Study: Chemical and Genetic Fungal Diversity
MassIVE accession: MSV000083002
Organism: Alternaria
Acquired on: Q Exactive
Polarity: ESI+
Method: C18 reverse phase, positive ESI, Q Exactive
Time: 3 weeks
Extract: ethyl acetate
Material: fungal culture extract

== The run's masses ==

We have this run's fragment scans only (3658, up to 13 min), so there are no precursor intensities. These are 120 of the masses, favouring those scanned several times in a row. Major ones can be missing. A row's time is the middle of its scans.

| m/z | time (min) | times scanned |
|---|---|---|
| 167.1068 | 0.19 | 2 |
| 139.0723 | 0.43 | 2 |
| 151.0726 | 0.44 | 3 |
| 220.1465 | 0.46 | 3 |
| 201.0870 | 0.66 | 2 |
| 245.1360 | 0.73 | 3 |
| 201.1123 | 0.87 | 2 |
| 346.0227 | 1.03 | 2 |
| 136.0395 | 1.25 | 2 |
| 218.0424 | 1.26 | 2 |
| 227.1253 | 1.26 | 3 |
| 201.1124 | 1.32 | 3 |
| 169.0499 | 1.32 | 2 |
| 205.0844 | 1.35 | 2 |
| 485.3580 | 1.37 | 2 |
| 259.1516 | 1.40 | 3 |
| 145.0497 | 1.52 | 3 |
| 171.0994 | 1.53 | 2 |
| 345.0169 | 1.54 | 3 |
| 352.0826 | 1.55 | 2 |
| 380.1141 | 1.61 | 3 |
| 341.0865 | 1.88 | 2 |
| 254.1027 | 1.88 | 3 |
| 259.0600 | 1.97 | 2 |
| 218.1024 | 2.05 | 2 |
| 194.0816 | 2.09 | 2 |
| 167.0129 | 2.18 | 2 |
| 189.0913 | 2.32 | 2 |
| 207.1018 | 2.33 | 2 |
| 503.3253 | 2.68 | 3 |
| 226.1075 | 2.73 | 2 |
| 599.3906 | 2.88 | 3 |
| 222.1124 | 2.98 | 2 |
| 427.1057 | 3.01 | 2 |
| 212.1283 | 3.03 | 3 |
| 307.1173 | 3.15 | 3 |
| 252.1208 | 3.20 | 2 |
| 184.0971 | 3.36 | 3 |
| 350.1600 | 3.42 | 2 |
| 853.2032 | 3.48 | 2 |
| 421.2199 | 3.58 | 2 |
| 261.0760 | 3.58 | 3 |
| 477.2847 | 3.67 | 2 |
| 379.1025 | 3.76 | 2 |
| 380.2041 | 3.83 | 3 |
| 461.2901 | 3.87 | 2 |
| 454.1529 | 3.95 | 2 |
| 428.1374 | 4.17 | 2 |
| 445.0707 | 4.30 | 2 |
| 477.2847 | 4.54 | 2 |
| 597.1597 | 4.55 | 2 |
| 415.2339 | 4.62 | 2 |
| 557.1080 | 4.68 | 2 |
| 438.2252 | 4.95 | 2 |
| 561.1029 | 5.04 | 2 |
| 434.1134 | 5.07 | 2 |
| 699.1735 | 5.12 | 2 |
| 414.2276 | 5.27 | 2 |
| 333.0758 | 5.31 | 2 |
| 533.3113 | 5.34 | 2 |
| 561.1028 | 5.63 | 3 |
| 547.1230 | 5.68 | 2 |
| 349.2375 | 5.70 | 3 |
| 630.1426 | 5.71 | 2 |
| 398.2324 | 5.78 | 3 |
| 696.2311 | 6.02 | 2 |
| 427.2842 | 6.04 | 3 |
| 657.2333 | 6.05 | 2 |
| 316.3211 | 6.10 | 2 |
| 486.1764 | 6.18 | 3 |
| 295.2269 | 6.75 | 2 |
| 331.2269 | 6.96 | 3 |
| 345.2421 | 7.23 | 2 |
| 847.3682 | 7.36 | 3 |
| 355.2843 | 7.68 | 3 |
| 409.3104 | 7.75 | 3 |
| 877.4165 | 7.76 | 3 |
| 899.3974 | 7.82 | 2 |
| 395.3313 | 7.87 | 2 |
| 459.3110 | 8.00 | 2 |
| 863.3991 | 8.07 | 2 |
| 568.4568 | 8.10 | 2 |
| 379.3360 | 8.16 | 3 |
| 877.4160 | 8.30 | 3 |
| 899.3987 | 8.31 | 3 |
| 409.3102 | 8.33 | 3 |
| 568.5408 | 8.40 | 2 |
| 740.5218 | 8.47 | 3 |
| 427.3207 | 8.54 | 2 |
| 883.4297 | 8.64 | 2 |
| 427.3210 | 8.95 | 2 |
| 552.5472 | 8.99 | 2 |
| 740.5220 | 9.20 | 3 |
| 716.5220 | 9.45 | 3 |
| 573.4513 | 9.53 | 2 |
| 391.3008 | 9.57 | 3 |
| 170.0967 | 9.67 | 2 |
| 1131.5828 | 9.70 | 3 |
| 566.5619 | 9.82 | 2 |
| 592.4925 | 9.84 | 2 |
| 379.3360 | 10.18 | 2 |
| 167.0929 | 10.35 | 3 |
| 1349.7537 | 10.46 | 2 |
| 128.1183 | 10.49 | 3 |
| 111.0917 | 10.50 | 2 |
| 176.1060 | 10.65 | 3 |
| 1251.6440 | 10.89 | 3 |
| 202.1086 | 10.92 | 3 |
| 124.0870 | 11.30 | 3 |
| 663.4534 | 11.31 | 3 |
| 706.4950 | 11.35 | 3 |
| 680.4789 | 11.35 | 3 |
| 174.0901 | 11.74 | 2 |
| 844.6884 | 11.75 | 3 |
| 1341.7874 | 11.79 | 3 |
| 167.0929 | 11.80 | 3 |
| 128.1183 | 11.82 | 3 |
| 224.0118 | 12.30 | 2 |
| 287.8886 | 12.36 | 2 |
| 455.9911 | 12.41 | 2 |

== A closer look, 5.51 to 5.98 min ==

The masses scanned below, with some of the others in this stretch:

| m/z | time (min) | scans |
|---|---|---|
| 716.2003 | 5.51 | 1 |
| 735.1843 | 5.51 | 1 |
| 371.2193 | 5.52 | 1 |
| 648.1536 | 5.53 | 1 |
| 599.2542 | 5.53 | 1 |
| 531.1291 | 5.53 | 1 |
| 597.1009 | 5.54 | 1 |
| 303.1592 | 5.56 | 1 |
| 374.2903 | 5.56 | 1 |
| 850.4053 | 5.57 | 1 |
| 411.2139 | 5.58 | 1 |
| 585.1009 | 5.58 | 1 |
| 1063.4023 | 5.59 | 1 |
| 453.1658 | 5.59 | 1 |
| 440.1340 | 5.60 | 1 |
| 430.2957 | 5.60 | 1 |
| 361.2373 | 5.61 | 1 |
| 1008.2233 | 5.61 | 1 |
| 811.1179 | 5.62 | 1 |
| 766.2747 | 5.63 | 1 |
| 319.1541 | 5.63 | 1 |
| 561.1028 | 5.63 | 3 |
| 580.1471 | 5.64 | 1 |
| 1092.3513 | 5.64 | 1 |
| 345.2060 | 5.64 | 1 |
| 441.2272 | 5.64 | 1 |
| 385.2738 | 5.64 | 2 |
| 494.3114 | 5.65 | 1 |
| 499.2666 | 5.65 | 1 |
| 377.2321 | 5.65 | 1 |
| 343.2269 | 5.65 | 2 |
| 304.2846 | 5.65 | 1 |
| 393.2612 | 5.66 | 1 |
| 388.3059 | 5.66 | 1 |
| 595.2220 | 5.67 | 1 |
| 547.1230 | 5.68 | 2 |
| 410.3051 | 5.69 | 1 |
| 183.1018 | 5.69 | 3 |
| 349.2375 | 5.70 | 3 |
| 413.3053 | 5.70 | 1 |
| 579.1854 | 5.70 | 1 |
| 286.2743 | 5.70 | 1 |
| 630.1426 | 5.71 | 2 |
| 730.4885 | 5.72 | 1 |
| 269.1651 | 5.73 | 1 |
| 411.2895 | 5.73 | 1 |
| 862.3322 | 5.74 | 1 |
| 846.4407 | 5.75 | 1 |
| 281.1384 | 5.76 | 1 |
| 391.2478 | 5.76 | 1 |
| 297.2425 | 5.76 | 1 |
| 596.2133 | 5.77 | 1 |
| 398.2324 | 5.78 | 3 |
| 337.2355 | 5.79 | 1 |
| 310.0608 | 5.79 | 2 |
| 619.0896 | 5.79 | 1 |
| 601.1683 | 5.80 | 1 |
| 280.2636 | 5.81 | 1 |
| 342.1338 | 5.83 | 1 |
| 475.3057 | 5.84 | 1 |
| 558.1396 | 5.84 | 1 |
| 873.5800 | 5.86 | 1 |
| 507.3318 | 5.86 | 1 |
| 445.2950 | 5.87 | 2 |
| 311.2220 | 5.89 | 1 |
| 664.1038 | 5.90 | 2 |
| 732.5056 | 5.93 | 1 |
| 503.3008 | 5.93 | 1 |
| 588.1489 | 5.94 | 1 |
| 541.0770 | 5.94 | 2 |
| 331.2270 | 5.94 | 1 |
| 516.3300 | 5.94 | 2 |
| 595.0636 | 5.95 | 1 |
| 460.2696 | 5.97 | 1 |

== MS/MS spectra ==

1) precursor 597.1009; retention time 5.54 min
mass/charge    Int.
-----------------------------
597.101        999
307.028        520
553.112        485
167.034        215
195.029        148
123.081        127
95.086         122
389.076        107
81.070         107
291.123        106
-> Ion formula C30H22NaO12+; adduct and structure open. (p = 0.91).
Peak assignments:
- 81.070: C6H9+
- 95.086: C7H11+
- 123.081: C8H11O+
- 167.034: C8H7O4+
- 195.029: C9H7O5+
- 553.112: C29H22NaO10+ loss of CO2
- 597.101: C30H22NaO12+ precursor

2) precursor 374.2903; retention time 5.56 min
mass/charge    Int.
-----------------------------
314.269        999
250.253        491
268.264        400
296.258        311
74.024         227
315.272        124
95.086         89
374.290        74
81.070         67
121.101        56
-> Likely formula C20H39NO5 ([M+H]+, ion C20H40NO5+). (p = 0.96).
Peak assignments:
- 74.024: C2H4NO2+
- 81.070: C6H9+
- 95.086: C7H11+
- 121.101: C9H13+
- 250.253: C17H32N+
- 268.264: C17H34NO+
- 296.258: C18H34NO2+ loss of C2H6O3
- 314.269: C18H36NO3+ loss of C2H4O2
- 374.290: C20H40NO5+ precursor
Chance of each structure for C20H39NO5 [M+H]+:
- CCCCCCCCCCCCCC(CC(O)C(N)C(=O)O)OC(C)=O (in silico) 0.12
- not listed 0.88

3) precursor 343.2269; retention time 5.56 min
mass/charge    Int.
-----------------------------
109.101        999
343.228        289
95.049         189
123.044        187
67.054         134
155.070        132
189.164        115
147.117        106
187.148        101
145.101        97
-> Ion formula C22H31O3+; adduct and structure open. (p = 1.00).
Peak assignments:
- 67.054: C5H7+
- 95.049: C6H7O+
- 109.101: C8H13+
- 123.044: C7H7O2+
- 145.101: C11H13+
- 147.117: C11H15+
- 155.070: C8H11O3+
- 187.148: C14H19+
- 189.164: C14H21+
- 343.228: C22H31O3+ precursor

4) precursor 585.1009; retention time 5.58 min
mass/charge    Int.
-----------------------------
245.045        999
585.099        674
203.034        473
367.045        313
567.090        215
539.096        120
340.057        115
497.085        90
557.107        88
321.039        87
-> Likely formula C29H22O12 ([M+Na]+, ion C29H22NaO12+). This scan alone may not settle the call. (p = 0.73).
Peak assignments:
- 203.034: C11H7O4+
- 245.045: C13H9O5+
- 340.057: C18H12O7+•
- 367.045: C19H11O8+
- 539.096: C28H20NaO10+ loss of CH2O2
- 557.107: C28H22NaO11+ loss of CO
- 567.090: C29H20NaO11+ loss of H2O
- 585.099: C29H22NaO12+ precursor

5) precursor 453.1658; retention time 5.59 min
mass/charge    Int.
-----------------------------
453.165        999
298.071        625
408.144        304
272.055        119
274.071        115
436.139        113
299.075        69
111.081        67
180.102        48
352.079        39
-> Ion formula C24H25N2O7+; adduct and structure open. (p = 0.93).
Peak assignments:
- 111.081: C7H11O+
- 180.102: C10H14NO2+
- 272.055: C14H10NO5+
- 274.071: C14H12NO5+
- 298.071: C16H12NO5+
- 408.144: C23H22NO6+ loss of CH3NO
- 436.139: C24H22NO7+ loss of NH3
- 453.165: C24H25N2O7+ precursor

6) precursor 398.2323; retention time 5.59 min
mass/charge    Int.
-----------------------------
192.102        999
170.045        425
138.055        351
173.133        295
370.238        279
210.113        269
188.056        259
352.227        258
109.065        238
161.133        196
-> Likely formula C24H31NO4 ([M+H]+, ion C24H32NO4+). (p = 0.93).
Peak assignments:
- 109.065: C7H9O+
- 138.055: C7H8NO2+
- 161.133: C12H17+
- 170.045: C7H8NO4+
- 173.133: C13H17+
- 192.102: C11H14NO2+
- 210.113: C11H16NO3+
- 352.227: C23H30NO2+ loss of CH2O2
- 370.238: C23H32NO3+ loss of CO

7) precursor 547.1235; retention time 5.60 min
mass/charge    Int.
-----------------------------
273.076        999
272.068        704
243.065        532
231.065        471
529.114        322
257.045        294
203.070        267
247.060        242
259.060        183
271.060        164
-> Ion formula C29H23O11+; adduct and structure open. (p = 1.00).
Peak assignments:
- 203.070: C12H11O3+
- 231.065: C13H11O4+
- 243.065: C14H11O4+
- 247.060: C13H11O5+
- 257.045: C14H9O5+
- 259.060: C14H11O5+
- 271.060: C15H11O5+
- 272.068: C15H12O5+•
- 273.076: C15H13O5+
- 529.114: C29H21O10+ loss of H2O

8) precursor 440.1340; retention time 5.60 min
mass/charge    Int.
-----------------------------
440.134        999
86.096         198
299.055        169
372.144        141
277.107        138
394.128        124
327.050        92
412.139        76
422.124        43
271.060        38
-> Ion formula C23H22NO8+; adduct and structure open. (p = 0.97).
Peak assignments:
- 86.096: C5H12N+
- 271.060: C15H11O5+
- 277.107: C15H17O5+
- 299.055: C16H11O6+
- 327.050: C17H11O7+
- 394.128: C22H20NO6+ loss of CH2O2
- 412.139: C22H22NO7+ loss of CO
- 422.124: C23H20NO7+ loss of H2O
- 440.134: C23H22NO8+ precursor

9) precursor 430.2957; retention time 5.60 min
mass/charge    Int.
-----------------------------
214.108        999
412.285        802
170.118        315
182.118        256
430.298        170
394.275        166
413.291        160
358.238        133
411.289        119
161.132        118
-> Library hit: CCC(C)c1c(O)c(C(=O)C2C3C(C)CC(C)CC3C=CC2C2(C)OC2C)c(O)n1C; C26H39NO4; [M+H]+.
Peak assignments:
- 161.132: C12H17+
- 170.118: C9H16NO2+ from *c1c(O)c(C(C)CC)n(C)c1O
- 182.118: C10H16NO2+
- 214.108: C10H16NO4+
- 358.238: C22H32NO3+ from *C1C=CC2CC(C)CC(C)C2C1C(=O)c1c(O)c(C(C)CC)n(C)c1O
- 394.275: C26H36NO2+ loss of 2 H2O
- 412.285: C26H38NO3+ loss of H2O
- 430.298: C26H40NO4+ precursor

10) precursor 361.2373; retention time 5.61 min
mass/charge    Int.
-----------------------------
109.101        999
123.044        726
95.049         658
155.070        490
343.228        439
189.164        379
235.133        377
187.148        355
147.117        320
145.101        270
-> Ion formula C22H33O4+; adduct and structure open. (p = 1.00).
Peak assignments:
- 95.049: C6H7O+
- 109.101: C8H13+
- 123.044: C7H7O2+
- 145.101: C11H13+
- 147.117: C11H15+
- 155.070: C8H11O3+
- 187.148: C14H19+
- 189.164: C14H21+
- 235.133: C14H19O3+
- 343.228: C22H31O3+ loss of H2O

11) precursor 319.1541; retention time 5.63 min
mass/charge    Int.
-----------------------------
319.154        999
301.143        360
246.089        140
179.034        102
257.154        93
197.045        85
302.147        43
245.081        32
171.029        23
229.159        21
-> Likely formula C18H22O5 ([M+H]+, ion C18H23O5+). (p = 0.94).
Peak assignments:
- 171.029: C7H7O5+
- 179.034: C9H7O4+
- 197.045: C9H9O5+
- 229.159: C16H21O+ loss of C2H2O4
- 245.081: C14H13O4+ loss of C4H10O
- 246.089: C14H14O4+•
- 257.154: C17H21O2+ loss of CH2O3
- 301.143: C18H21O4+ loss of H2O
- 319.154: C18H23O5+ precursor

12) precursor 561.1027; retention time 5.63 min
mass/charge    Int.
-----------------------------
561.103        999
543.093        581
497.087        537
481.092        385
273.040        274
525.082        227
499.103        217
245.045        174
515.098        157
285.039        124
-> Ion formula C29H21O12+; adduct and structure open. (p = 0.99).
Peak assignments:
- 245.045: C13H9O5+
- 273.040: C14H9O6+
- 285.039: C15H9O6+
- 481.092: C28H17O8+ loss of CH4O4
- 497.087: C28H17O9+ loss of CH2O2 + H2O
- 499.103: C28H19O9+ loss of CH2O3
- 515.098: C28H19O10+ loss of CH2O2
- 525.082: C29H17O10+ loss of 2 H2O
- 543.093: C29H19O11+ loss of H2O
- 561.103: C29H21O12+ precursor

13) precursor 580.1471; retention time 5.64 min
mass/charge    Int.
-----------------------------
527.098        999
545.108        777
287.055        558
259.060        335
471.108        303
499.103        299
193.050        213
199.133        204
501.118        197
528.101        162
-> Elutes with scan 4, and the two masses fit one molecule, C29H22O12, as [M+Na]+ there and [M+NH4]+ here. So this ion is probably C29H26NO12+.
Peak assignments:
- 193.050: C10H9O4+
- 259.060: C14H11O5+
- 287.055: C15H11O6+
- 471.108: C27H19O8+
- 499.103: C28H19O9+
- 501.118: C28H21O9+ loss of CH5NO3
- 527.098: C29H19O10+ loss of 2 H2O + NH3
- 545.108: C29H21O11+ loss of H2O + NH3

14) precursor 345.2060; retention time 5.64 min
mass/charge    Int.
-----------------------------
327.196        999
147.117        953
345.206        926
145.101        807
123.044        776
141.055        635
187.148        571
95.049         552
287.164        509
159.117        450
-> Ion formula C21H29O4+; adduct and structure open. (p = 1.00).
Peak assignments:
- 95.049: C6H7O+
- 123.044: C7H7O2+
- 141.055: C7H9O3+
- 145.101: C11H13+
- 147.117: C11H15+
- 159.117: C12H15+
- 187.148: C14H19+
- 287.164: C18H23O3+ loss of C3H6O
- 327.196: C21H27O3+ loss of H2O
- 345.206: C21H29O4+ precursor

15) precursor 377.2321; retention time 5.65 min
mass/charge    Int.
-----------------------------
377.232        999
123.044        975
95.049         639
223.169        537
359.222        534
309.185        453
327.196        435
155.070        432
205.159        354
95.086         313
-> Ion formula C22H33O5+; adduct and structure open. (p = 1.00).
Peak assignments:
- 95.049: C6H7O+
- 95.086: C7H11+
- 123.044: C7H7O2+
- 155.070: C8H11O3+
- 205.159: C14H21O+
- 223.169: C14H23O2+
- 309.185: C21H25O2+
- 327.196: C21H27O3+
- 359.222: C22H31O4+ loss of H2O
- 377.232: C22H33O5+ precursor

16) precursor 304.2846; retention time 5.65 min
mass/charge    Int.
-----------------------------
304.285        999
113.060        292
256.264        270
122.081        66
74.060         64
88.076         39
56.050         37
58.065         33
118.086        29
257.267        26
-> Ion formula C17H38NO3+; adduct and structure open. (p = 0.99).
Peak assignments:
- 56.050: C3H6N+
- 58.065: C3H8N+
- 74.060: C3H8NO+
- 88.076: C4H10NO+
- 113.060: C6H9O2+
- 118.086: C5H12NO2+
- 122.081: C4H12NO3+
- 256.264: C16H34NO+ loss of CH4O2
- 304.285: C17H38NO3+ precursor

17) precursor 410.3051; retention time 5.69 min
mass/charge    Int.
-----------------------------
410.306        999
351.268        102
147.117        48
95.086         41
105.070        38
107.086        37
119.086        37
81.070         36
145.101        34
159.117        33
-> Ion formula C27H40NO2+; adduct and structure open. (p = 0.93).
Peak assignments:
- 81.070: C6H9+
- 95.086: C7H11+
- 105.070: C8H9+
- 107.086: C8H11+
- 119.086: C9H11+
- 145.101: C11H13+
- 147.117: C11H15+
- 159.117: C12H15+
- 351.268: C25H35O+ loss of C2H5NO
- 410.306: C27H40NO2+ precursor

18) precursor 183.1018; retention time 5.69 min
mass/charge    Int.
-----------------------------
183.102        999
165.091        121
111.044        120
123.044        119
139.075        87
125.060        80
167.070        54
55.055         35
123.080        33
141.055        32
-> Likely formula C10H14O3 ([M+H]+, ion C10H15O3+). (p = 0.87).
Peak assignments:
- 55.055: C4H7+
- 111.044: C6H7O2+ loss of C4H8O
- 123.044: C7H7O2+ loss of C3H8O
- 123.080: C8H11O+ loss of C2H4O2
- 125.060: C7H9O2+ loss of C3H6O
- 139.075: C8H11O2+ loss of C2H4O
- 141.055: C7H9O3+ loss of C3H6
- 165.091: C10H13O2+ loss of H2O
- 167.070: C9H11O3+ loss of CH4
- 183.102: C10H15O3+ precursor

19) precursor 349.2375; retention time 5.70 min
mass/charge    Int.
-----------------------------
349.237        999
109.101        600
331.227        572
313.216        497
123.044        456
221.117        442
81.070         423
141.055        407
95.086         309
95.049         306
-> Ion formula C21H33O4+; adduct and structure open. (p = 1.00).
Peak assignments:
- 81.070: C6H9+
- 95.049: C6H7O+
- 95.086: C7H11+
- 109.101: C8H13+
- 123.044: C7H7O2+
- 141.055: C7H9O3+
- 221.117: C13H17O3+
- 313.216: C21H29O2+ loss of 2 H2O
- 331.227: C21H31O3+ loss of H2O
- 349.237: C21H33O4+ precursor

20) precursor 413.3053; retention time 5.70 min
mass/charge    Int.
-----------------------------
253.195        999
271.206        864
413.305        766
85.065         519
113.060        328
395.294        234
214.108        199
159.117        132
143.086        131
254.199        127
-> Ion formula C27H41O3+; adduct and structure open. (p = 1.00).
Peak assignments:
- 85.065: C5H9O+
- 113.060: C6H9O2+
- 143.086: C11H11+
- 159.117: C12H15+
- 253.195: C19H25+
- 271.206: C19H27O+
- 395.294: C27H39O2+ loss of H2O
- 413.305: C27H41O3+ precursor

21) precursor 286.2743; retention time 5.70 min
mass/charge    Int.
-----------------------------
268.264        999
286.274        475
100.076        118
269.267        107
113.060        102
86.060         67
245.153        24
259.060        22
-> Likely formula C17H35NO2 ([M+H]+, ion C17H36NO2+). (p = 0.93).
Peak assignments:
- 86.060: C4H8NO+
- 100.076: C5H10NO+
- 113.060: C6H9O2+
- 268.264: C17H34NO+ loss of H2O
- 286.274: C17H36NO2+ precursor

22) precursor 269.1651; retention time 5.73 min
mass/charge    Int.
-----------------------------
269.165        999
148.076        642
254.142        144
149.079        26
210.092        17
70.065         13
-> Michler`s ketone, C17H20N2O, [M+H]+, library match (level 2). SMILES CN(C)c1ccc(C(=O)c2ccc(N(C)C)cc2)cc1.
Peak assignments:
- 148.076: C9H10NO+ from *C(=O)c1ccc(N(C)C)cc1
- 210.092: C14H12NO+ loss of C3H9N
- 254.142: C16H18N2O+•
- 269.165: C17H21N2O+ precursor

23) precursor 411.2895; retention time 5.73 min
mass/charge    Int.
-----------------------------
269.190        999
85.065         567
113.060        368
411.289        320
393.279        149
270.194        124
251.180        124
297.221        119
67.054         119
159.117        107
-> Ion formula C27H39O3+; adduct and structure open. (p = 1.00).
Peak assignments:
- 67.054: C5H7+
- 85.065: C5H9O+
- 113.060: C6H9O2+
- 159.117: C12H15+
- 251.180: C19H23+
- 269.190: C19H25O+
- 297.221: C21H29O+
- 393.279: C27H37O2+ loss of H2O
- 411.289: C27H39O3+ precursor

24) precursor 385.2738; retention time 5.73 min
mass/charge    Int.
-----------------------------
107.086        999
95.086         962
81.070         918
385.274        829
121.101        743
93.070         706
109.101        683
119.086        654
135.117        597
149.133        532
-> Putatively terpestacin (C25H38O4, [M+H-H2O]+): C1=C(C)CCC(O)C(C)=CCC2C(C(C)CO)=C(O)C(=O)C2(C)CC=C(C)CC1.
Peak assignments:
- 81.070: C6H9+
- 93.070: C7H9+
- 95.086: C7H11+
- 107.086: C8H11+
- 109.101: C8H13+
- 119.086: C9H11+
- 121.101: C9H13+
- 135.117: C10H15+
- 149.133: C11H17+
- 385.274: C25H37O3+ precursor

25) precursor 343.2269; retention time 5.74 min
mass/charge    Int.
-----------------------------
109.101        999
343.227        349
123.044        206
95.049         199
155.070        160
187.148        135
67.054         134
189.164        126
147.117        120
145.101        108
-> Ion formula C22H31O3+; adduct and structure open. (p = 1.00).
Peak assignments:
- 67.054: C5H7+
- 95.049: C6H7O+
- 109.101: C8H13+
- 123.044: C7H7O2+
- 145.101: C11H13+
- 147.117: C11H15+
- 155.070: C8H11O3+
- 187.148: C14H19+
- 189.164: C14H21+
- 343.227: C22H31O3+ precursor

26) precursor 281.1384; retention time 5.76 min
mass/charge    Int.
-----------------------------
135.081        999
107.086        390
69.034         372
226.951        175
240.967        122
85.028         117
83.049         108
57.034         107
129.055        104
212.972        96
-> Ion formula C15H21O5+; adduct and structure open. (p = 1.00).
Peak assignments:
- 57.034: C3H5O+
- 69.034: C4H5O+
- 83.049: C5H7O+
- 85.028: C4H5O2+
- 107.086: C8H11+
- 129.055: C6H9O3+
- 135.081: C9H11O+
Chance of each structure for C15H22O6 [M+H-H2O]+:
- Cc1ccc(C2OC(CO)C(O)C(C(O)CO)O2)cc1C 0.27
- Cc1ccc(C2OCC(O)C(C(O)C(O)CO)O2)cc1C 0.09
- Cc1ccc(C2OCC(O)C(C(O)C(O)CO)O2)c(C)c1 0.07
- not listed 0.57

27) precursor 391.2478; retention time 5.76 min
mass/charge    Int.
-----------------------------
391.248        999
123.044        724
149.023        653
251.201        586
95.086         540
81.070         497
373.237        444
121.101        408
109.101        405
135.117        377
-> Ion formula C23H35O5+; adduct and structure open. (p = 1.00). Likely class: Prenol lipids.
Peak assignments:
- 81.070: C6H9+
- 95.086: C7H11+
- 109.101: C8H13+
- 121.101: C9H13+
- 123.044: C7H7O2+
- 135.117: C10H15+
- 149.023: C8H5O3+
- 251.201: C16H27O2+
- 373.237: C23H33O4+ loss of H2O
- 391.248: C23H35O5+ precursor

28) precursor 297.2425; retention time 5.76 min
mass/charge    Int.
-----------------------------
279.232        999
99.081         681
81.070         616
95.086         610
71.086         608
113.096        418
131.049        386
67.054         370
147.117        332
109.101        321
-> Ion formula C18H33O3+; adduct and structure open. (p = 1.00).
Peak assignments:
- 67.054: C5H7+
- 71.086: C5H11+
- 81.070: C6H9+
- 95.086: C7H11+
- 99.081: C6H11O+
- 109.101: C8H13+
- 113.096: C7H13O+
- 147.117: C11H15+
- 279.232: C18H31O2+ loss of H2O

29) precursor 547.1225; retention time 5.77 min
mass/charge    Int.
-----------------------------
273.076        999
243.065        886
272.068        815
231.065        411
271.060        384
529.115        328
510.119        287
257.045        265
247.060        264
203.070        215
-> Likely formula C29H22O11 ([M+H]+, ion C29H23O11+). (p = 0.91).
Peak assignments:
- 203.070: C12H11O3+
- 231.065: C13H11O4+
- 243.065: C14H11O4+
- 247.060: C13H11O5+
- 257.045: C14H9O5+
- 271.060: C15H11O5+
- 272.068: C15H12O5+•
- 273.076: C15H13O5+

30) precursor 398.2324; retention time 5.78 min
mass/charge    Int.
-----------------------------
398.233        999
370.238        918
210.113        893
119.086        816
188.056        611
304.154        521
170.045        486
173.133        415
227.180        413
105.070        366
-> Likely formula C24H31NO4 ([M+H]+, ion C24H32NO4+). (p = 0.95).
Peak assignments:
- 105.070: C8H9+
- 119.086: C9H11+
- 170.045: C7H8NO4+
- 173.133: C13H17+
- 210.113: C11H16NO3+
- 227.180: C17H23+
- 304.154: C17H22NO4+ loss of C7H10
- 370.238: C23H32NO3+ loss of CO
- 398.233: C24H32NO4+ precursor
Chance of each structure for C24H31NO4 [M+H]+:
- Altercrasin E, CC=CC1C=C2C=CC3CC(C)CCC3C2(C)C(=O)C12C(=O)NC(C(C)O)C2=O 0.10
- CC=CC=CC1C=CC2CC(C)C=CC2C1(C)C(O)=C1C(=O)NC(C(C)O)C1=O (in silico) 0.10
- not listed 0.80

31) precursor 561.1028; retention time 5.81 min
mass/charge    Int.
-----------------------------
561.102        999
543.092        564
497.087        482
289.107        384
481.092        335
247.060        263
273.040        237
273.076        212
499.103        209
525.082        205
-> Ion formula C29H21O12+; adduct and structure open. (p = 0.99).
Peak assignments:
- 247.060: C13H11O5+
- 273.040: C14H9O6+
- 273.076: C15H13O5+
- 481.092: C28H17O8+ loss of CH4O4
- 497.087: C28H17O9+ loss of CH2O2 + H2O
- 499.103: C28H19O9+ loss of CH2O3
- 525.082: C29H17O10+ loss of 2 H2O
- 543.092: C29H19O11+ loss of H2O
- 561.102: C29H21O12+ precursor

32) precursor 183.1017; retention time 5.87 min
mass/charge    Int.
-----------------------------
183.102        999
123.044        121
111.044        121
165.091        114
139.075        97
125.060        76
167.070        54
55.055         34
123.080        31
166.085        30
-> Likely formula C10H14O3 ([M+H]+, ion C10H15O3+). (p = 0.87).
Peak assignments:
- 55.055: C4H7+
- 111.044: C6H7O2+ loss of C4H8O
- 123.044: C7H7O2+ loss of C3H8O
- 123.080: C8H11O+ loss of C2H4O2
- 125.060: C7H9O2+ loss of C3H6O
- 139.075: C8H11O2+ loss of C2H4O
- 165.091: C10H13O2+ loss of H2O
- 167.070: C9H11O3+ loss of CH4
- 183.102: C10H15O3+ precursor

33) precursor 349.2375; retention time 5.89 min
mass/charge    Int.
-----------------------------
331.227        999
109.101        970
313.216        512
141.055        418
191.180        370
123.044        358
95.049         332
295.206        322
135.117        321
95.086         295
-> Ion formula C21H33O4+; adduct and structure open. (p = 1.00). Likely class: Prenol lipids.
Peak assignments:
- 95.049: C6H7O+
- 95.086: C7H11+
- 109.101: C8H13+
- 123.044: C7H7O2+
- 135.117: C10H15+
- 141.055: C7H9O3+
- 191.180: C14H23+
- 295.206: C21H27O+ loss of 3 H2O
- 313.216: C21H29O2+ loss of 2 H2O
- 331.227: C21H31O3+ loss of H2O

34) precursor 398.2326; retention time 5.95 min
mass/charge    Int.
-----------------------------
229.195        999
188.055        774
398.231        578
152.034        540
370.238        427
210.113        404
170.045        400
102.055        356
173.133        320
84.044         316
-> Likely formula C24H31NO4 ([M+H]+, ion C24H32NO4+). (p = 0.90). Likely class: Pyrrolines.
Peak assignments:
- 84.044: C4H6NO+
- 102.055: C4H8NO2+
- 152.034: C7H6NO3+
- 170.045: C7H8NO4+
- 173.133: C13H17+
- 210.113: C11H16NO3+
- 229.195: C17H25+
- 370.238: C23H32NO3+ loss of CO
- 398.231: C24H32NO4+ precursor
Chance of each structure for C24H31NO4 [M+H]+:
- Altercrasin E, CC=CC1C=C2C=CC3CC(C)CCC3C2(C)C(=O)C12C(=O)NC(C(C)O)C2=O 0.15
- CC=CC=CC1C=CC2CC(C)C=CC2C1(C)C(O)=C1C(=O)NC(C(C)O)C1=O (in silico) 0.10
- not listed 0.75

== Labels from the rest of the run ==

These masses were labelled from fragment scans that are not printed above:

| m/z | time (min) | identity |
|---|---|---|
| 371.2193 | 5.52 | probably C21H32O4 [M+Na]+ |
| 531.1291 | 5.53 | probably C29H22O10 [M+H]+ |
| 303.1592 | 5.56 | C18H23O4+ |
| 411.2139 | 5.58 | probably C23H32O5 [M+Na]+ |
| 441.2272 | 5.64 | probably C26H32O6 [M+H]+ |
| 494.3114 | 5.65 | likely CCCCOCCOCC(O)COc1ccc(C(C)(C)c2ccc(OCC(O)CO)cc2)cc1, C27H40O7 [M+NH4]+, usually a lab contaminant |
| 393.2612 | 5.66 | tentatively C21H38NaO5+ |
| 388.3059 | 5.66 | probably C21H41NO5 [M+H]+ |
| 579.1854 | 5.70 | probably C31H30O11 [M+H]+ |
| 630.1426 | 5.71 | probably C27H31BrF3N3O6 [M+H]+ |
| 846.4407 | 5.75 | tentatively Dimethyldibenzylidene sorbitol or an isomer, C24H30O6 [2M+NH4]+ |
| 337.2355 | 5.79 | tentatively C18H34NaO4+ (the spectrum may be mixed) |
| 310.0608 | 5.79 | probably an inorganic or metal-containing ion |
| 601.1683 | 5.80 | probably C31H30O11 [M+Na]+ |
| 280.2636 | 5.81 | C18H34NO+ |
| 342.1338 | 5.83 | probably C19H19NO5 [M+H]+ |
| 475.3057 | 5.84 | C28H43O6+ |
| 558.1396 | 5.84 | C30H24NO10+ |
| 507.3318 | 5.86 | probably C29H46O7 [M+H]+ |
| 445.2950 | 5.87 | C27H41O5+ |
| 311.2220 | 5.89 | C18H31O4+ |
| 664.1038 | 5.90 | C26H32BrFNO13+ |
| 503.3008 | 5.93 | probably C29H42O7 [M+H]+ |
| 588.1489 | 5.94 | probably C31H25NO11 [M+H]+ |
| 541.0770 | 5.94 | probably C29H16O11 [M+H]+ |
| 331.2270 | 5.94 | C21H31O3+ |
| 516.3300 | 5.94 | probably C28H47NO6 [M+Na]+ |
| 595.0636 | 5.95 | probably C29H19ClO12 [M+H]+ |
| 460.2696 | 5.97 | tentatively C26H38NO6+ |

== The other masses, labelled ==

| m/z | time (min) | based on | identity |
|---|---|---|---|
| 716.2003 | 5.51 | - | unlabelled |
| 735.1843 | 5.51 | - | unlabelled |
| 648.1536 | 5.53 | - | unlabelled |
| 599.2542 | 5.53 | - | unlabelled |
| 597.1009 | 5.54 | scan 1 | C30H22NaO12+ |
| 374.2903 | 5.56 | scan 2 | probably C20H39NO5 [M+H]+ |
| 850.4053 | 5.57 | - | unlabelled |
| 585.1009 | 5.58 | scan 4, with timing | probably [M+Na]+ of the molecule that gives 580.1471 (C29H22O12) |
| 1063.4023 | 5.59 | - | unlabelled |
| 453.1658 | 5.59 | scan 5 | C24H25N2O7+ |
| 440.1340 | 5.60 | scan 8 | C23H22NO8+ |
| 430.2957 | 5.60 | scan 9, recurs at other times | putatively CCC(C)c1c(O)c(C(=O)C2C3C(C)CC(C)CC3C=CC2C2(C)OC2C)c(O)n1C, C26H39NO4 [M+H]+ (perhaps background, or a peak's tail) |
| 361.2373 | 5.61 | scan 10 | C22H33O4+ |
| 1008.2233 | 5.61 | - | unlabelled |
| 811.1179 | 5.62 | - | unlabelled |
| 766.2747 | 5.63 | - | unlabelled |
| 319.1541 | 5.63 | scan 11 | probably C18H22O5 [M+H]+ |
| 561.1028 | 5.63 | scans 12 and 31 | C29H21O12+ |
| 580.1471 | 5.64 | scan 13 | probably C29H22O12 [M+NH4]+ |
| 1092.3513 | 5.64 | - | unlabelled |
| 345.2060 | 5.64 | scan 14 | C21H29O4+ |
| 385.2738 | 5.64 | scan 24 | putatively terpestacin, C25H38O4 [M+H-H2O]+ |
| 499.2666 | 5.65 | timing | probably [M+Na]+ of the molecule that gives 494.3114 (C27H40O7), usually a lab contaminant |
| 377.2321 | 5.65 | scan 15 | C22H33O5+ |
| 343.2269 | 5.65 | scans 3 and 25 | C22H31O3+ |
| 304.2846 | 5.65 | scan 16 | C17H38NO3+ |
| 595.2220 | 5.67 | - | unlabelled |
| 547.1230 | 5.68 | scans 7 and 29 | probably C29H22O11 [M+H]+ |
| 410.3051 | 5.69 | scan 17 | C27H40NO2+ |
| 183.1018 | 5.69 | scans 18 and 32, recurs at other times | probably C10H14O3 [M+H]+ (perhaps background, or a peak's tail) |
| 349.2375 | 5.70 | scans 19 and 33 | C21H33O4+ |
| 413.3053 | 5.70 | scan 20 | C27H41O3+ |
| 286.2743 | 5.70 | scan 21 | probably C17H35NO2 [M+H]+ |
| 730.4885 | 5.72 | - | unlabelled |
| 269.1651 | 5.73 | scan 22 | putatively Michler`s ketone, C17H20N2O [M+H]+, usually a lab contaminant |
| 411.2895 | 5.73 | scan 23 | C27H39O3+ |
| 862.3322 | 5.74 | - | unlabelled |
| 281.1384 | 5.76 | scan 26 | C15H21O5+ |
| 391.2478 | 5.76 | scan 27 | C23H35O5+ |
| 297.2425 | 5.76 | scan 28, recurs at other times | C18H33O3+ (perhaps background, or a peak's tail) |
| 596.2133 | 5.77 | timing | probably [M+NH4]+ of the molecule that gives 579.1854 (C31H30O11) |
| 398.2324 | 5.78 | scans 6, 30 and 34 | probably C24H31NO4 [M+H]+ |
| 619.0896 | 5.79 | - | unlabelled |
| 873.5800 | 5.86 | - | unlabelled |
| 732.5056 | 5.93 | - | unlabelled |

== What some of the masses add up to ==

- At 5.64 min, 2 masses probably come from one molecule, C29H22O12: 580.1471 [M+NH4]+ and 585.1009 [M+Na]+.
- At 5.65 min, 2 masses probably come from one molecule, likely CCCCOCCOCC(O)COc1ccc(C(C)(C)c2ccc(OCC(O)CO)cc2)cc1 (C27H40O7), usually a lab contaminant: 494.3114 [M+NH4]+ and 499.2666 [M+Na]+.
- At 5.70 min, 2 masses probably come from one molecule, C31H30O11: 579.1854 [M+H]+ and 596.2133 [M+NH4]+.